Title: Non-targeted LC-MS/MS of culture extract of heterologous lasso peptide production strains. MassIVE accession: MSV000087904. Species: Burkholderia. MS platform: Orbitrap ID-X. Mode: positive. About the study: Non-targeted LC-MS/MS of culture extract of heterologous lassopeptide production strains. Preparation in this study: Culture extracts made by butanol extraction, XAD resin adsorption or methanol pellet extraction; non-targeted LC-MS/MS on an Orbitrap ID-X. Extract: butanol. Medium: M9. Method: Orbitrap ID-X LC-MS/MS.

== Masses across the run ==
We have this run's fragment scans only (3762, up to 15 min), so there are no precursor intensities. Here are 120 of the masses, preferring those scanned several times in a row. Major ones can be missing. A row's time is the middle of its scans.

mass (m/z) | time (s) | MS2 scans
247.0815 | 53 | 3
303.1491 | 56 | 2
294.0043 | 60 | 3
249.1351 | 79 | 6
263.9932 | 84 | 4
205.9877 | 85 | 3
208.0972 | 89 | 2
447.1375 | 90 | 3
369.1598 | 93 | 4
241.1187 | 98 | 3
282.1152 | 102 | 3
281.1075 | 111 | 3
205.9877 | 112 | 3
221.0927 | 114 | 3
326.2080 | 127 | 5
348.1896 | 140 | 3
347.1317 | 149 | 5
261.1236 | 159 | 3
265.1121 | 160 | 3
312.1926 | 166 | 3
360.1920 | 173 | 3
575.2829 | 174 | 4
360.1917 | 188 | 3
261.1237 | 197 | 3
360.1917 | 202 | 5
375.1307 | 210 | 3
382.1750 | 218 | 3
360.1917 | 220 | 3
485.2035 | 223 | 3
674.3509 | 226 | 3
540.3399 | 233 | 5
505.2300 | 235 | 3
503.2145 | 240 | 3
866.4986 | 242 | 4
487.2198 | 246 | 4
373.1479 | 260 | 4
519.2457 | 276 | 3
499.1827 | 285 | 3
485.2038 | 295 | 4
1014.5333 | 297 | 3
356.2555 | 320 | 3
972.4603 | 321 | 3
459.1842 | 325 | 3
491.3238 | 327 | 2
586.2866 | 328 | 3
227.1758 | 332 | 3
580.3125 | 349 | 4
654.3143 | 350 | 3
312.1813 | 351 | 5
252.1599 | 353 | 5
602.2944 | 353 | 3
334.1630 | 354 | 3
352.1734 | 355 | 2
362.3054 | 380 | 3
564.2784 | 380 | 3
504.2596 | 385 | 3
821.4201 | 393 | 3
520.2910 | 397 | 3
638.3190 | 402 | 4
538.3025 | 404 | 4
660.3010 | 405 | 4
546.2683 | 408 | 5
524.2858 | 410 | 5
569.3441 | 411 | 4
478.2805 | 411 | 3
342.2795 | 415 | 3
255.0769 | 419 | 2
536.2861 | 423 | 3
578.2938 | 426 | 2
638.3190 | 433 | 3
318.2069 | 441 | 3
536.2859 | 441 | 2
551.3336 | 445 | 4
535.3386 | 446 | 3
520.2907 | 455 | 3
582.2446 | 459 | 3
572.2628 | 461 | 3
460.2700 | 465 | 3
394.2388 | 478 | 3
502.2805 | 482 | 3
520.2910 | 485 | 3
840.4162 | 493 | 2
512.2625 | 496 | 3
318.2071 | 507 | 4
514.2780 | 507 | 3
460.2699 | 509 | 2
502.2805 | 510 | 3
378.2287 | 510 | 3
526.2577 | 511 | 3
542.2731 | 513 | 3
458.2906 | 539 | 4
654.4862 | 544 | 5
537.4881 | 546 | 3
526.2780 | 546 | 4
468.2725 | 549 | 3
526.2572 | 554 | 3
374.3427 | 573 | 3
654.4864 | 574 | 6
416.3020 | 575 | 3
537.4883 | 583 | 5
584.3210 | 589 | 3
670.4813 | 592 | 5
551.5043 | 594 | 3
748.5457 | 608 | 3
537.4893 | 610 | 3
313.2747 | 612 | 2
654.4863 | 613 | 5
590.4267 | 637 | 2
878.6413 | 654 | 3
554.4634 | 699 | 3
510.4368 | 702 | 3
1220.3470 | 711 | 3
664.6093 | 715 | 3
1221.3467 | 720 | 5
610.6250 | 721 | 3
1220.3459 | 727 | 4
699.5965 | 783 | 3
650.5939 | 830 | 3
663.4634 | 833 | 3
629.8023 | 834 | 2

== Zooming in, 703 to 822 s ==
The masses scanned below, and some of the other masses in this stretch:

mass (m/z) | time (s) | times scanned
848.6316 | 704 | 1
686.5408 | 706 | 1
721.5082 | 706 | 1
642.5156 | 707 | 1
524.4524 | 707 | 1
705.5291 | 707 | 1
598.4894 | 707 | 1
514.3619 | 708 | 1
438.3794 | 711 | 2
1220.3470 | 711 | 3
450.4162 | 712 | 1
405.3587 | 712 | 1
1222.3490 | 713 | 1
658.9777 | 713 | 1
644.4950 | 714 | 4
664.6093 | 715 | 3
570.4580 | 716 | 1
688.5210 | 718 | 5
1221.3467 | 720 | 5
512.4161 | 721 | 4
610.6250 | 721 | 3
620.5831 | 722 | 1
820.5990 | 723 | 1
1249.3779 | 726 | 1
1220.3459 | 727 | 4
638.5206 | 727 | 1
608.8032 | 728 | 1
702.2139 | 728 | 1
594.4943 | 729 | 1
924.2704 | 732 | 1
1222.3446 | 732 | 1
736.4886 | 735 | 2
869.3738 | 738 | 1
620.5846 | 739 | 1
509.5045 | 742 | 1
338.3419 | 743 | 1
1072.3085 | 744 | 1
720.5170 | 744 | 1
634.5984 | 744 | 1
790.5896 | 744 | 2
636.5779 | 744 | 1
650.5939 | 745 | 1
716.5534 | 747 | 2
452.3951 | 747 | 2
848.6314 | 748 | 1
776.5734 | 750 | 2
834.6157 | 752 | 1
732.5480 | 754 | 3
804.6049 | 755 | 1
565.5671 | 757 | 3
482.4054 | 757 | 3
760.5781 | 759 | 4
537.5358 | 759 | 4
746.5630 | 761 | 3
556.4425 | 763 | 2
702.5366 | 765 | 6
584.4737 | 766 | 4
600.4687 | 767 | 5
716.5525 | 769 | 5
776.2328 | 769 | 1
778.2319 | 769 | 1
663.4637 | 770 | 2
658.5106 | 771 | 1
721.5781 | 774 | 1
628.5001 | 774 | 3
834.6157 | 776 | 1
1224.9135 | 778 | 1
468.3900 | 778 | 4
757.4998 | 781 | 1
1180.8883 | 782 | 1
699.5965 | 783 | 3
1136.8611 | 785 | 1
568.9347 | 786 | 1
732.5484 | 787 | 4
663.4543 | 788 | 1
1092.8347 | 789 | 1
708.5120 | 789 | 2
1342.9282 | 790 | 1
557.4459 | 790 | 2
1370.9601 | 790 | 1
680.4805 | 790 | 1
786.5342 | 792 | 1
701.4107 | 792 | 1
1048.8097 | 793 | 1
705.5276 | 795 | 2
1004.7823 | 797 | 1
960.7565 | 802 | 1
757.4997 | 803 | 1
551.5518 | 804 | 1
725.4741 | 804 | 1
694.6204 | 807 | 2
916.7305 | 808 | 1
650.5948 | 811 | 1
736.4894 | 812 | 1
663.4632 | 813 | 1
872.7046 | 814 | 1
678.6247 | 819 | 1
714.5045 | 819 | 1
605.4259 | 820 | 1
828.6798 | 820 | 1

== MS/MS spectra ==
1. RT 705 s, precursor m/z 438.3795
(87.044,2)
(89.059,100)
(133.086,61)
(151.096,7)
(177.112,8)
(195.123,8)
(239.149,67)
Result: Ion C23H52NO6+, likely [M+NH4]+ of C23H48O6; structure open. (p = 0.90). Class: Organooxygen compounds.
Possible structures for C23H48O6 [M+NH4]+ (probability): 13% 2-[2-[2-[2-(2-tridecoxyethoxy)ethoxy]ethoxy]ethoxy]ethanol, CCCCCCCCCCCCCOCCOCCOCCOCCOCCO | 8% CCCCCCCCCCCC(C)OCCOCCOCCOCCOCCO (in silico) | 3% CCCCCCCC(CCCCC)OCCOCCOCCOCCOCCO | 76% none of these
Peak assignments: 239.149 C10H23O6+ | 195.123 C8H19O5+ | 151.096 C6H15O4+

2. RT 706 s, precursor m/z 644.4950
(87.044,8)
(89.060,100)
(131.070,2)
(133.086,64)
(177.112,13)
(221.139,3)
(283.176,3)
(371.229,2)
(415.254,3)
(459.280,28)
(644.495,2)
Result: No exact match. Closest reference: Polidocanol, CCCCCCCCCCCCOCCOCCOCCOCCOCCOCCOCCOCCOCCO ([M+NH4]+ 600.4681), shifted by +44.0262 (+C2H4O). So [M+NH4]+ of C32H66O11. The formula is firmer than the structure.
Peak assignments: 644.495 precursor | 459.280 C20H43O11+ | 415.254 C18H39O10+ | 371.229 C16H35O9+ | 283.176 C12H27O7+ | 221.139 C10H21O5+ | 177.112 C8H17O4+ | 133.086 C6H13O3+ | 131.070 C6H11O3+ | 89.060 C4H9O2+ | 87.044 C4H7O2+

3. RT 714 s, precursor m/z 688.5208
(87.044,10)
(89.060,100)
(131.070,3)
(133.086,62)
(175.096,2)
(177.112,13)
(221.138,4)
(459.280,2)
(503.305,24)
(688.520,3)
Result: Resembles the [M+NH4]+ spectrum of Polidocanol (CCCCCCCCCCCCOCCOCCOCCOCCOCCOCCOCCOCCOCCO, m/z 600.4681); the precursor differs by +C4H8O2. So [M+NH4]+ of C34H70O12. The scaffold is a hypothesis.
Peak assignments: 688.520 precursor | 503.305 C22H47O12+ | 459.280 C20H43O11+ | 221.138 C10H21O5+ | 177.112 C8H17O4+ | 175.096 C8H15O4+ | 133.086 C6H13O3+ | 131.070 C6H11O3+ | 89.060 C4H9O2+ | 87.044 C4H7O2+

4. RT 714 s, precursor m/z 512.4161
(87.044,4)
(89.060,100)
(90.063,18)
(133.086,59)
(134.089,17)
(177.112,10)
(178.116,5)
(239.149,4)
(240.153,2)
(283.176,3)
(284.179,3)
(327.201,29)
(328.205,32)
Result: Ion C26H58NO8+, likely [M+NH4]+ of C26H54O8; structure open. (p = 0.93). Class: Organooxygen compounds.
Peak assignments: 327.201 C14H31O8+ | 177.112 C8H17O4+ | 133.086 C6H13O3+ | 89.060 C4H9O2+

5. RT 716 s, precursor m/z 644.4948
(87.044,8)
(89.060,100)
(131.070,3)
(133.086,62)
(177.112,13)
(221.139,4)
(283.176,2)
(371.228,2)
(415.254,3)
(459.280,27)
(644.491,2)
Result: Level 3: related to the [M+NH4]+ ion of Polidocanol, CCCCCCCCCCCCOCCOCCOCCOCCOCCOCCOCCOCCOCCO, with +C2H4O (+44.0262 Da). That gives C32H66O11 ([M+NH4]+). The formula is firmer than the structure.
Peak assignments: 644.491 precursor | 459.280 C20H43O11+ | 415.254 C18H39O10+ | 371.228 C16H35O9+ | 283.176 C12H27O7+ | 221.139 C10H21O5+ | 177.112 C8H17O4+ | 133.086 C6H13O3+ | 131.070 C6H11O3+ | 89.060 C4H9O2+ | 87.044 C4H7O2+

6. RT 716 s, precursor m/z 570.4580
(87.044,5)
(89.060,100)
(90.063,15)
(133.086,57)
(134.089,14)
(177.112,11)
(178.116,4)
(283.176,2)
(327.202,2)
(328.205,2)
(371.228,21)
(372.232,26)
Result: Ion C29H64NO9+, likely [M+NH4]+ of C29H60O9; structure open. (p = 0.96). Class: Organooxygen compounds.
Possible structures for C29H60O9 [M+NH4]+ (probability): 26% CCCCCCCCCCCC(C)OCCOCCOCCOCCOCCOCCOCCOCCO | 14% CCCCCCCCCCCCCOCCOCCOCCOCCOCCOCCOCCOCCO | 4% CCCCCCCCCCC(CC)OCCOCCOCCOCCOCCOCCOCCOCCO (in silico) | 3% CCCCCCC(CCCCCC)OCCOCCOCCOCCOCCOCCOCCOCCO (in silico) | 53% none of these
Peak assignments: 371.228 C16H35O9+ | 177.112 C8H17O4+ | 133.086 C6H13O3+ | 89.060 C4H9O2+ | 87.044 C4H7O2+

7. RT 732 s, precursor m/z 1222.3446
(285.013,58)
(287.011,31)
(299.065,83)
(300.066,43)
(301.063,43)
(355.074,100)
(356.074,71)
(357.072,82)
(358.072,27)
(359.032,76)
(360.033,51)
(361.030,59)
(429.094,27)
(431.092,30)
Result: Likely siloxane background ion. (p = 0.95)

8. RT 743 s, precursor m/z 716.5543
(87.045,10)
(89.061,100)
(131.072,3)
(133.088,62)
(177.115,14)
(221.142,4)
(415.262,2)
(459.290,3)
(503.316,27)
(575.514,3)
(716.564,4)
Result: Tentative composition C36H78NO12+. A better scan would help confirm this.

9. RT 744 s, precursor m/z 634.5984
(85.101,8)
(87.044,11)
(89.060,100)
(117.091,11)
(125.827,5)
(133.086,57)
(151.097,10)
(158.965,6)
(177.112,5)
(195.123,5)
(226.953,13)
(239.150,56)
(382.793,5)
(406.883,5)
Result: By mass alone: 133.086 C6H13O3+, 117.091 C6H13O2+, 89.060 C4H9O2+, 87.044 C4H7O2+, 85.101 C6H13+.

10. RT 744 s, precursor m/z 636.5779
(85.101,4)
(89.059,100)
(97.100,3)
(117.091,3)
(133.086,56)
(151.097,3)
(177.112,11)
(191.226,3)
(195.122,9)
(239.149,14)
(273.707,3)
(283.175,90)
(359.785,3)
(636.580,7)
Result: Tentative composition C36H78NO7+. (p = 0.68).
Possible structures for C36H74O7 [M+NH4]+ (probability): 9% CCCCCCCCCCCCOCCOCCOCCOCCOCCOCCOCCCCCCCCCCCC | 8% CCCCCCCCCCCCCCCCCCCCCCCCOCCOCCOCCOCCOCCOCCO (in silico) | 83% none of these
Peak assignments: 636.580 precursor | 283.175 C12H27O7+ | 239.149 C10H23O6+ | 195.122 C8H19O5+

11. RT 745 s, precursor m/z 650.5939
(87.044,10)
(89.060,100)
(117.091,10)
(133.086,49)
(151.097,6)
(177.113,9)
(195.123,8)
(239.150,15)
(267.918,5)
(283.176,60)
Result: Tentative composition C37H80NO7+. (p = 0.57).
Possible structures for C37H76O7 [M+NH4]+ (probability): 21% CCCCCCCCCCCCCCCCCCCCCCCCCOCCOCCOCCOCCOCCOCCO (in silico) | 79% none of these
Peak assignments: 195.123 C8H19O5+ | 151.097 C6H15O4+ | 117.091 C6H13O2+ | 87.044 C4H7O2+

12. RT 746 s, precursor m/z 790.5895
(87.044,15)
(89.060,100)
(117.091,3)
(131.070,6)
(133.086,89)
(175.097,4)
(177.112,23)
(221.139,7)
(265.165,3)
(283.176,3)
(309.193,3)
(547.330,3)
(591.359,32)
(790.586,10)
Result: Ion C39H84NO14+, likely [M+NH4]+ of C39H80O14; structure open. (p = 0.77). Class: Organooxygen compounds.
Peak assignments: 790.586 precursor | 591.359 C26H55O14+ | 221.139 C10H21O5+ | 177.112 C8H17O4+ | 175.097 C8H15O4+ | 133.086 C6H13O3+ | 131.070 C6H11O3+ | 89.060 C4H9O2+ | 87.044 C4H7O2+

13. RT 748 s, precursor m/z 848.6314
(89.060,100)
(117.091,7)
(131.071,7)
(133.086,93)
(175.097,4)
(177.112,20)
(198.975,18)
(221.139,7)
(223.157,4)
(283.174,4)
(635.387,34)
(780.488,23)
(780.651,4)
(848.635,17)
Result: Tentative composition C42H90NO15+. (p = 0.58).
Possible structures for C42H86O15 [M+NH4]+ (probability): 46% CCCCCCCCCCCCCCOCCOCCOCCOCCOCCOCCOCCOCCOCCOCCOCCOCCOCCOCCO | 54% none of these
Peak assignments: 848.635 precursor | 221.139 C10H21O5+ | 177.112 C8H17O4+ | 175.097 C8H15O4+ | 133.086 C6H13O3+ | 131.071 C6H11O3+ | 117.091 C6H13O2+ | 89.060 C4H9O2+

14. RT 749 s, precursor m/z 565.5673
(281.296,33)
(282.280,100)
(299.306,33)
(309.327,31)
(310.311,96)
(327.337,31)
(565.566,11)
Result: Likely N-[2-(hexadecanoylamino)ethyl]octadecanamide, CCCCCCCCCCCCCCCCCC(=O)NCCNC(=O)CCCCCCCCCCCCCCC or a close isomer (C36H72N2O2, [M+H]+). (p = 0.73). Class: Fatty Acyls.
Peak assignments: 565.566 precursor | 327.337 C20H43N2O+ | 310.311 C20H40NO+ | 309.327 C20H41N2+ | 299.306 C18H39N2O+ | 282.280 C18H36NO+ | 281.296 C18H37N2+

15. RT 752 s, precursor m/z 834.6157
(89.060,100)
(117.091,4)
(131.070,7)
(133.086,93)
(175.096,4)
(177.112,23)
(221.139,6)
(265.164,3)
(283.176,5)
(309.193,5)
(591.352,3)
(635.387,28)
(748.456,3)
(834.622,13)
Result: Tentative composition C41H88NO15+. A better scan would help confirm this. (p = 0.70).
Possible structures for C41H84O15 [M+NH4]+ (probability): 29% CCCCCCCCCCCCCOCCOCCOCCOCCOCCOCCOCCOCCOCCOCCOCCOCCOCCOCCO | 71% none of these
Peak assignments: 834.622 precursor | 635.387 C28H59O15+ | 283.176 C12H27O7+ | 221.139 C10H21O5+ | 177.112 C8H17O4+ | 175.096 C8H15O4+ | 133.086 C6H13O3+ | 131.070 C6H11O3+ | 89.060 C4H9O2+

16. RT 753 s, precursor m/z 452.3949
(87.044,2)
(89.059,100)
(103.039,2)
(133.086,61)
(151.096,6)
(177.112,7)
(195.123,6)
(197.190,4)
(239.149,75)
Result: Likely CCCCCCCCCCCCCCOCCOCCOCCOCCOCCO or a close isomer (C24H50O6, [M+NH4]+). (p = 0.75).
Peak assignments: 239.149 C10H23O6+ | 195.123 C8H19O5+ | 151.096 C6H15O4+

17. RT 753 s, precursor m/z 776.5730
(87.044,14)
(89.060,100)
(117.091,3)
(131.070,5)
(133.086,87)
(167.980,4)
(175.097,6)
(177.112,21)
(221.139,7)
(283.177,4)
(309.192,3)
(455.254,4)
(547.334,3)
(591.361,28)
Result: Tentative composition C38H82NO14+. (p = 0.50). Class: Organooxygen compounds.
Possible structures for C38H78O14 [M+NH4]+ (probability): 42% CCCCCCCCCCCCOCCOCCOCCOCCOCCOCCOCCOCCOCCOCCOCCOCCOCCO | 58% none of these
Peak assignments: 221.139 C10H21O5+ | 177.112 C8H17O4+ | 175.097 C8H15O4+ | 133.086 C6H13O3+ | 131.070 C6H11O3+ | 89.060 C4H9O2+ | 87.044 C4H7O2+

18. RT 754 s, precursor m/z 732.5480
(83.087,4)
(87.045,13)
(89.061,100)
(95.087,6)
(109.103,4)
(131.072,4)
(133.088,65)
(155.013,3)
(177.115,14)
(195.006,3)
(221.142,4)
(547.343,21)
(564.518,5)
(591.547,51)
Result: Tentative composition C36H78NO13+. A better scan would help confirm this.

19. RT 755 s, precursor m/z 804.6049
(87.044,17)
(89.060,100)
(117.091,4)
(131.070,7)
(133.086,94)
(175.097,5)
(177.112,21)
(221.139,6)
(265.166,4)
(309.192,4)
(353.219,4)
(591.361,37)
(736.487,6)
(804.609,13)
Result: Tentative composition C40H86NO14+. (p = 0.50). Class: Organooxygen compounds.
Possible structures for C40H82O14 [M+NH4]+ (probability): 42% CCCCCCCCCCCCCCOCCOCCOCCOCCOCCOCCOCCOCCOCCOCCOCCOCCOCCO | 58% none of these
Peak assignments: 804.609 precursor | 221.139 C10H21O5+ | 177.112 C8H17O4+ | 175.097 C8H15O4+ | 133.086 C6H13O3+ | 131.070 C6H11O3+ | 89.060 C4H9O2+ | 87.044 C4H7O2+

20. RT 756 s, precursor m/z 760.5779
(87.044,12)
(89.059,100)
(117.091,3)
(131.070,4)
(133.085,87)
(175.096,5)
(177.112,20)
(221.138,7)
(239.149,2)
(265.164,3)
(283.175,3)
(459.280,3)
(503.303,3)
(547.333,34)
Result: Ion C38H82NO13+, likely [M+NH4]+ of C38H78O13; structure open. (p = 0.81).
Possible structures for C38H78O13 [M+NH4]+ (probability): 36% CCCCCCCCCCCCCCOCCOCCOCCOCCOCCOCCOCCOCCOCCOCCOCCOCCO | 3% CCCCCCCCCCCCC(C)OCCOCCOCCOCCOCCOCCOCCOCCOCCOCCOCCOCCO (in silico) | 61% none of these
Peak assignments: 547.333 C24H51O13+ | 221.138 C10H21O5+ | 177.112 C8H17O4+ | 175.096 C8H15O4+ | 133.085 C6H13O3+ | 131.070 C6H11O3+ | 89.059 C4H9O2+ | 87.044 C4H7O2+

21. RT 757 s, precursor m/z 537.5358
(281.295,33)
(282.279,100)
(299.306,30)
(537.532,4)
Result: Likely N-[2-(hexadecanoylamino)ethyl]hexadecanamide, CCCCCCCCCCCCCCCC(=O)NCCNC(=O)CCCCCCCCCCCCCCC or a close isomer (C34H68N2O2, [M+H]+). (p = 0.73).
Peak assignments: 537.532 precursor | 299.306 C18H39N2O+ | 282.279 C18H36NO+ | 281.295 C18H37N2+

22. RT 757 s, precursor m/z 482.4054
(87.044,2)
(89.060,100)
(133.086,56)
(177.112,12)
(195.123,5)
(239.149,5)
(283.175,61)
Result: Ion C25H56NO7+, likely [M+NH4]+ of C25H52O7; structure open. (p = 0.89). Class: Organooxygen compounds.
Possible structures for C25H52O7 [M+NH4]+ (probability): 27% CCCCCCCCCCCCCOCCOCCOCCOCCOCCOCCO | 8% CCCCCCCCCCCC(C)OCCOCCOCCOCCOCCOCCO (in silico) | 65% none of these
Peak assignments: 283.175 C12H27O7+ | 239.149 C10H23O6+ | 195.123 C8H19O5+

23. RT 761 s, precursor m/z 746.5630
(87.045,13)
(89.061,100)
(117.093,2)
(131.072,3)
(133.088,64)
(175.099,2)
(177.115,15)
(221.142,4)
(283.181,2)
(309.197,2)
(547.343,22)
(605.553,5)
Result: Tentative composition C37H80NO13+. A better scan would help confirm this.

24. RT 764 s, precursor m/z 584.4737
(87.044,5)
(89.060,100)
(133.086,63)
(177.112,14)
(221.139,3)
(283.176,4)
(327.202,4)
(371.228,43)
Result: [M+NH4]+ of C30H62O9; a weak lead is CCCCCCCCCCCCCCOCCOCCOCCOCCOCCOCCOCCOCCO or something close to it. (p = 0.60). Class: Organooxygen compounds.
Peak assignments: 371.228 C16H35O9+ | 283.176 C12H27O7+ | 177.112 C8H17O4+ | 133.086 C6H13O3+ | 89.060 C4H9O2+ | 87.044 C4H7O2+

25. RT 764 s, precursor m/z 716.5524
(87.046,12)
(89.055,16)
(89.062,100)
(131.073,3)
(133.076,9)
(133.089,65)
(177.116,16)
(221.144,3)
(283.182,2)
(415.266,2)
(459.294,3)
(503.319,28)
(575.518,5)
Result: Tentative composition C36H78NO12+. A better scan would help confirm this. Some main peaks are unassigned, so the spectrum may be mixed.

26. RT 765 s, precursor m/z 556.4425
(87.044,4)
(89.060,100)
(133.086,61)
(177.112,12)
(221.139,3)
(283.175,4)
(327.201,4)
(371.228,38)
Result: Likely Octaethylene glycol monododecyl ether, CCCCCCCCCCCCOCCOCCOCCOCCOCCOCCOCCOCCO or a close isomer (C28H58O9, [M+NH4]+). (p = 0.71). Class: Organooxygen compounds.
Peak assignments: 371.228 C16H35O9+ | 177.112 C8H17O4+ | 133.086 C6H13O3+ | 89.060 C4H9O2+

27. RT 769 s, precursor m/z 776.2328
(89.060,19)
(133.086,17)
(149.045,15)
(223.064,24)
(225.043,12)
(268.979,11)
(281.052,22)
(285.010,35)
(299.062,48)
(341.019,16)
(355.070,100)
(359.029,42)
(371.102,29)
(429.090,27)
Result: By mass alone: 133.086 C6H13O3+, 89.060 C4H9O2+.

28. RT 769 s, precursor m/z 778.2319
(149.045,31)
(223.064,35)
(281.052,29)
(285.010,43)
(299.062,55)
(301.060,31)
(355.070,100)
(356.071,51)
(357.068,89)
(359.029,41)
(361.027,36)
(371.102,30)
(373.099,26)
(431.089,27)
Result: By mass alone: 149.045 C5H9O5+.

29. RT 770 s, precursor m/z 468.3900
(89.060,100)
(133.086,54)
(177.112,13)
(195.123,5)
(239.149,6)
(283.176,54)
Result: Ion C24H54NO7+, likely [M+NH4]+ of C24H50O7; structure open. (p = 0.84). Class: Organooxygen compounds.
Possible structures for C24H50O7 [M+NH4]+ (probability): 38% Hexaethylene glycol monododecyl ether, CCCCCCCCCCCCOCCOCCOCCOCCOCCOCCO | 5% CCCCCCCCCCC(C)OCCOCCOCCOCCOCCOCCO (in silico) | 57% none of these
Peak assignments: 283.176 C12H27O7+ | 239.149 C10H23O6+ | 195.123 C8H19O5+

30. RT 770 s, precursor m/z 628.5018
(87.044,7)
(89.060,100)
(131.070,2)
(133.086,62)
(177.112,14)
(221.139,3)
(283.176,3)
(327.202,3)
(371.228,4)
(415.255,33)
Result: [M+NH4]+ of C32H66O10; a weak lead is CCCCCCCCCCCCCCOCCOCCOCCOCCOCCOCCOCCOCCOCCO or something close to it. (p = 0.66). Class: Organooxygen compounds.
Peak assignments: 415.255 C18H39O10+ | 177.112 C8H17O4+ | 133.086 C6H13O3+ | 89.060 C4H9O2+ | 87.044 C4H7O2+

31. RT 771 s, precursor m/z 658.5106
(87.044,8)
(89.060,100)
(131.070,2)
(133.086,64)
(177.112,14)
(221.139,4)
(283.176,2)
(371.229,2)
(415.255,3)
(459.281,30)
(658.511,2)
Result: Ion C33H72NO11+, likely [M+NH4]+ of C33H68O11; structure open. (p = 0.78). Class: Organooxygen compounds.
Possible structures for C33H68O11 [M+NH4]+ (probability): 23% C13-Alcohol-10-ethoxylate, CCCCCCCCCCCCCOCCOCCOCCOCCOCCOCCOCCOCCOCCOCCO | 20% CCCCCCCCCCCC(C)OCCOCCOCCOCCOCCOCCOCCOCCOCCOCCO | 5% CC(C)CCCCCCCCCCOCCOCCOCCOCCOCCOCCOCCOCCOCCOCCO | 52% none of these
Peak assignments: 658.511 precursor | 459.281 C20H43O11+ | 177.112 C8H17O4+ | 133.086 C6H13O3+ | 89.060 C4H9O2+ | 87.044 C4H7O2+

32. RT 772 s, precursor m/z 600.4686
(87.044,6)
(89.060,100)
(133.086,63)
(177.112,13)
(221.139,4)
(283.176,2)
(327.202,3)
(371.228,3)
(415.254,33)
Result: Likely Polidocanol, CCCCCCCCCCCCOCCOCCOCCOCCOCCOCCOCCOCCOCCO or a close isomer (C30H62O10, [M+NH4]+). (p = 0.86). Class: Organooxygen compounds.
Peak assignments: 415.254 C18H39O10+ | 177.112 C8H17O4+ | 133.086 C6H13O3+ | 89.060 C4H9O2+ | 87.044 C4H7O2+

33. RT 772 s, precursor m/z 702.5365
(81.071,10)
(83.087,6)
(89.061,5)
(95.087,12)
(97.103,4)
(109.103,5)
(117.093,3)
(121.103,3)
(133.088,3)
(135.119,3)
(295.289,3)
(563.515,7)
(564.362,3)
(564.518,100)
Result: Tentative composition C35H76NO12+. The call may need more than this one scan.

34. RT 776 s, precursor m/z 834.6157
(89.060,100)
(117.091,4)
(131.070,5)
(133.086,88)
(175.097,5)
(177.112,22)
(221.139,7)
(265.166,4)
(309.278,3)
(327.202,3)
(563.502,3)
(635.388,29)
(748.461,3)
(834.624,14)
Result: By mass alone: 133.086 C6H13O3+, 131.070 C6H11O3+, 89.060 C4H9O2+.

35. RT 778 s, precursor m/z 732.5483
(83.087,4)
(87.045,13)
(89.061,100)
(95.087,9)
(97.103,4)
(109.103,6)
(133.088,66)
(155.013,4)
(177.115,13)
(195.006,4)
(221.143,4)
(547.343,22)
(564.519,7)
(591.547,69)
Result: Tentative composition C36H78NO13+. A better scan would help confirm this.

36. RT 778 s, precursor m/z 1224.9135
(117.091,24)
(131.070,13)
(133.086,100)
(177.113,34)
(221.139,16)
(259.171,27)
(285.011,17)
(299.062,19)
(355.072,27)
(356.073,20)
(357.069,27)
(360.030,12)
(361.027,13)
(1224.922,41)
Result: By mass alone: 133.086 C6H13O3+, 131.070 C6H11O3+, 117.091 C6H13O2+.

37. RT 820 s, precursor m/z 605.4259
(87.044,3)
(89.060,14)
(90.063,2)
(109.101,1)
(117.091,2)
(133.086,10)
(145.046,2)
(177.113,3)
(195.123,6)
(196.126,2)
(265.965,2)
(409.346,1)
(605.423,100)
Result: Likely Polidocanol, CCCCCCCCCCCCOCCOCCOCCOCCOCCOCCOCCOCCOCCO or a close isomer (C30H62O10, [M+Na]+). (p = 0.77). Class: Organooxygen compounds. This ion alone may not settle the call.
Peak assignments: 605.423 precursor | 195.123 C8H19O5+ | 177.113 C8H17O4+ | 145.046 C4H10NaO4+ | 133.086 C6H13O3+ | 117.091 C6H13O2+ | 109.101 C8H13+ | 89.060 C4H9O2+ | 87.044 C4H7O2+

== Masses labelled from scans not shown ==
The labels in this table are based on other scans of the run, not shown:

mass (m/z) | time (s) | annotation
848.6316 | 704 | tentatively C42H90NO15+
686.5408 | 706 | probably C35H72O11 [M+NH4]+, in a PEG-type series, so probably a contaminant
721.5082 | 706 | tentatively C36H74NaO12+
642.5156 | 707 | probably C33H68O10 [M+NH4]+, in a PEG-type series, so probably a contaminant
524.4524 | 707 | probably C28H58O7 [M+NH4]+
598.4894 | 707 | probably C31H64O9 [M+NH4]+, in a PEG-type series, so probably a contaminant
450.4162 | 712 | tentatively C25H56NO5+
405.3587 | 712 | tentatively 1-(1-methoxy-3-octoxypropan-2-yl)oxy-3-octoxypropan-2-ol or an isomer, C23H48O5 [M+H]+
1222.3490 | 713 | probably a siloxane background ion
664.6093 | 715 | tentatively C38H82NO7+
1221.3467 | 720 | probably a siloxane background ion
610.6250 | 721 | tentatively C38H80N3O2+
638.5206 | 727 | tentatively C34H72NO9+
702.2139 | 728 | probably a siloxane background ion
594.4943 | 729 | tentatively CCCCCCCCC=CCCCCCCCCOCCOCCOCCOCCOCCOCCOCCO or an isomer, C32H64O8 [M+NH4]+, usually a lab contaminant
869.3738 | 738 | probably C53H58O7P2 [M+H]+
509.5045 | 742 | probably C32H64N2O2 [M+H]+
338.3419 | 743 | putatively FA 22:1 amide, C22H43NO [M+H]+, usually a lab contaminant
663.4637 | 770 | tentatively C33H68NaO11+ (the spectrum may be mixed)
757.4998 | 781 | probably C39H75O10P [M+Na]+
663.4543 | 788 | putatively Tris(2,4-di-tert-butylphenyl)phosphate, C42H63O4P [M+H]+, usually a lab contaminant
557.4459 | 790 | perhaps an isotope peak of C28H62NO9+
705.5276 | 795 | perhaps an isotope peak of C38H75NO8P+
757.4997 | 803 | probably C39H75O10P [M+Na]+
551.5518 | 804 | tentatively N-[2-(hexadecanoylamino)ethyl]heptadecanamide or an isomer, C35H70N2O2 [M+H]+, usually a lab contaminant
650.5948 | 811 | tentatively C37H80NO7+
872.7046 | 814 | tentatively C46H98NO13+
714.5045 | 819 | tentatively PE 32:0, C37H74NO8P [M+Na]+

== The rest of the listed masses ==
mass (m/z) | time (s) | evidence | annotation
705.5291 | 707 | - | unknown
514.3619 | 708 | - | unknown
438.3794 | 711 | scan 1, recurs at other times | probably C23H48O6 [M+NH4]+ (perhaps background, or a peak's tail)
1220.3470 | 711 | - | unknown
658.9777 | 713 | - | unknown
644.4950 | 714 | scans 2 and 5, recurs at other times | probably C32H66O11 [M+NH4]+ (perhaps background, or a peak's tail)
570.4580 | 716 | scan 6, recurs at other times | probably C29H60O9 [M+NH4]+ (perhaps background, or a peak's tail)
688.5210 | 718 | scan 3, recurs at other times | probably C34H70O12 [M+NH4]+ (perhaps background, or a peak's tail)
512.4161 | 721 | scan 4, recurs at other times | probably C26H54O8 [M+NH4]+ (perhaps background, or a peak's tail)
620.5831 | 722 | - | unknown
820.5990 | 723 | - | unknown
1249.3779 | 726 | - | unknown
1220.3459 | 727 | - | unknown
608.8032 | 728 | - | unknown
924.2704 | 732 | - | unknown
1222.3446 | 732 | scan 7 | probably a siloxane background ion
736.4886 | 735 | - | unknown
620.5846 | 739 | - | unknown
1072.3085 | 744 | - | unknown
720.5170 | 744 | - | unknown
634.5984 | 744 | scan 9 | unknown
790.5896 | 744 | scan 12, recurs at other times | probably C39H80O14 [M+NH4]+ (perhaps background, or a peak's tail)
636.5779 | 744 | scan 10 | tentatively C36H78NO7+
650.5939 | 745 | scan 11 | tentatively C37H80NO7+
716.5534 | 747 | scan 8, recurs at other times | tentatively C36H78NO12+ (perhaps background, or a peak's tail)
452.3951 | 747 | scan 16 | likely CCCCCCCCCCCCCCOCCOCCOCCOCCOCCO or an isomer, C24H50O6 [M+NH4]+, usually a lab contaminant
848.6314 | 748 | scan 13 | tentatively C42H90NO15+
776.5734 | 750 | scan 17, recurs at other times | tentatively C38H82NO14+ (perhaps background, or a peak's tail)
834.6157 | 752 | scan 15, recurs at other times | tentatively C41H88NO15+ (perhaps background, or a peak's tail)
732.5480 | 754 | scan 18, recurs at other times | tentatively C36H78NO13+ (perhaps background, or a peak's tail)
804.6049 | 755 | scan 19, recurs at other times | tentatively C40H86NO14+ (perhaps background, or a peak's tail)
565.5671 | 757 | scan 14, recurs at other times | likely N-[2-(hexadecanoylamino)ethyl]octadecanamide or an isomer, C36H72N2O2 [M+H]+, usually a lab contaminant (perhaps background, or a peak's tail)
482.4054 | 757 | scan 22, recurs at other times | probably C25H52O7 [M+NH4]+ (perhaps background, or a peak's tail)
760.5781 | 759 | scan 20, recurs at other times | probably C38H78O13 [M+NH4]+ (perhaps background, or a peak's tail)
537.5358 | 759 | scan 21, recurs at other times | likely N-[2-(hexadecanoylamino)ethyl]hexadecanamide or an isomer, C34H68N2O2 [M+H]+, usually a lab contaminant (perhaps background, or a peak's tail)
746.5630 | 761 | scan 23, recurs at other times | tentatively C37H80NO13+ (perhaps background, or a peak's tail)
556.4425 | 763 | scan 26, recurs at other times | likely Octaethylene glycol monododecyl ether or an isomer, C28H58O9 [M+NH4]+, usually a lab contaminant (perhaps background, or a peak's tail)
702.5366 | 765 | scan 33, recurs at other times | tentatively C35H76NO12+ (perhaps background, or a peak's tail)
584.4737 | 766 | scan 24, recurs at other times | tentatively CCCCCCCCCCCCCCOCCOCCOCCOCCOCCOCCOCCOCCO or an isomer, C30H62O9 [M+NH4]+, usually a lab contaminant (perhaps background, or a peak's tail)
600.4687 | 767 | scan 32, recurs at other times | likely Polidocanol or an isomer, C30H62O10 [M+NH4]+, usually a lab contaminant (perhaps background, or a peak's tail)
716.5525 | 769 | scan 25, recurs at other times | tentatively C36H78NO12+ (the spectrum may be mixed) (perhaps background, or a peak's tail)
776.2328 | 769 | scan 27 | unknown
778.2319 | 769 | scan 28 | unknown
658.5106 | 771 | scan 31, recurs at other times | probably C33H68O11 [M+NH4]+ (perhaps background, or a peak's tail)
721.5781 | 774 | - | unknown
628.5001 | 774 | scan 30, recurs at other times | tentatively CCCCCCCCCCCCCCOCCOCCOCCOCCOCCOCCOCCOCCOCCO or an isomer, C32H66O10 [M+NH4]+, usually a lab contaminant (perhaps background, or a peak's tail)
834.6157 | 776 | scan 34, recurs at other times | unknown (perhaps background, or a peak's tail)
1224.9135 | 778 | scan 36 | unknown
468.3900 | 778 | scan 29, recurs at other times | probably C24H50O7 [M+NH4]+ (perhaps background, or a peak's tail)
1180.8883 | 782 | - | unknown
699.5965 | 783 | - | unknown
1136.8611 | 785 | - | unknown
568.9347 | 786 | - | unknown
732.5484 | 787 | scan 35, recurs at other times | tentatively C36H78NO13+ (perhaps background, or a peak's tail)
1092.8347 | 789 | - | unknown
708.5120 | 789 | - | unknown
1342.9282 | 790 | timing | probably [2M+NH4]+ of the molecule that gives 663.4543 (putatively Tris(2,4-di-tert-butylphenyl)phosphate), usually a lab contaminant
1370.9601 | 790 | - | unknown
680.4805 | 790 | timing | probably [M+NH4]+ of the molecule that gives 663.4543 (putatively Tris(2,4-di-tert-butylphenyl)phosphate), usually a lab contaminant
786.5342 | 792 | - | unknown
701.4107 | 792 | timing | probably [M+K]+ of the molecule that gives 663.4543 (putatively Tris(2,4-di-tert-butylphenyl)phosphate), usually a lab contaminant
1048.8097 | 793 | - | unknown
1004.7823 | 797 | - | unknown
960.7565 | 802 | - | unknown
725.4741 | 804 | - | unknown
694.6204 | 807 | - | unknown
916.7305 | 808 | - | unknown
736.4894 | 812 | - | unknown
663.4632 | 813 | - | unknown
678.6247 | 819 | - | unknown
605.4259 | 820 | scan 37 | likely Polidocanol or an isomer, C30H62O10 [M+Na]+, usually a lab contaminant
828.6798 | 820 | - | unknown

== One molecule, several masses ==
- At 788 s, 4 masses probably come from one molecule, putatively Tris(2,4-di-tert-butylphenyl)phosphate (C42H63O4P), usually a lab contaminant: 663.4543 [M+H]+, 680.4805 [M+NH4]+, 701.4107 [M+K]+ and 1342.9282 [2M+NH4]+.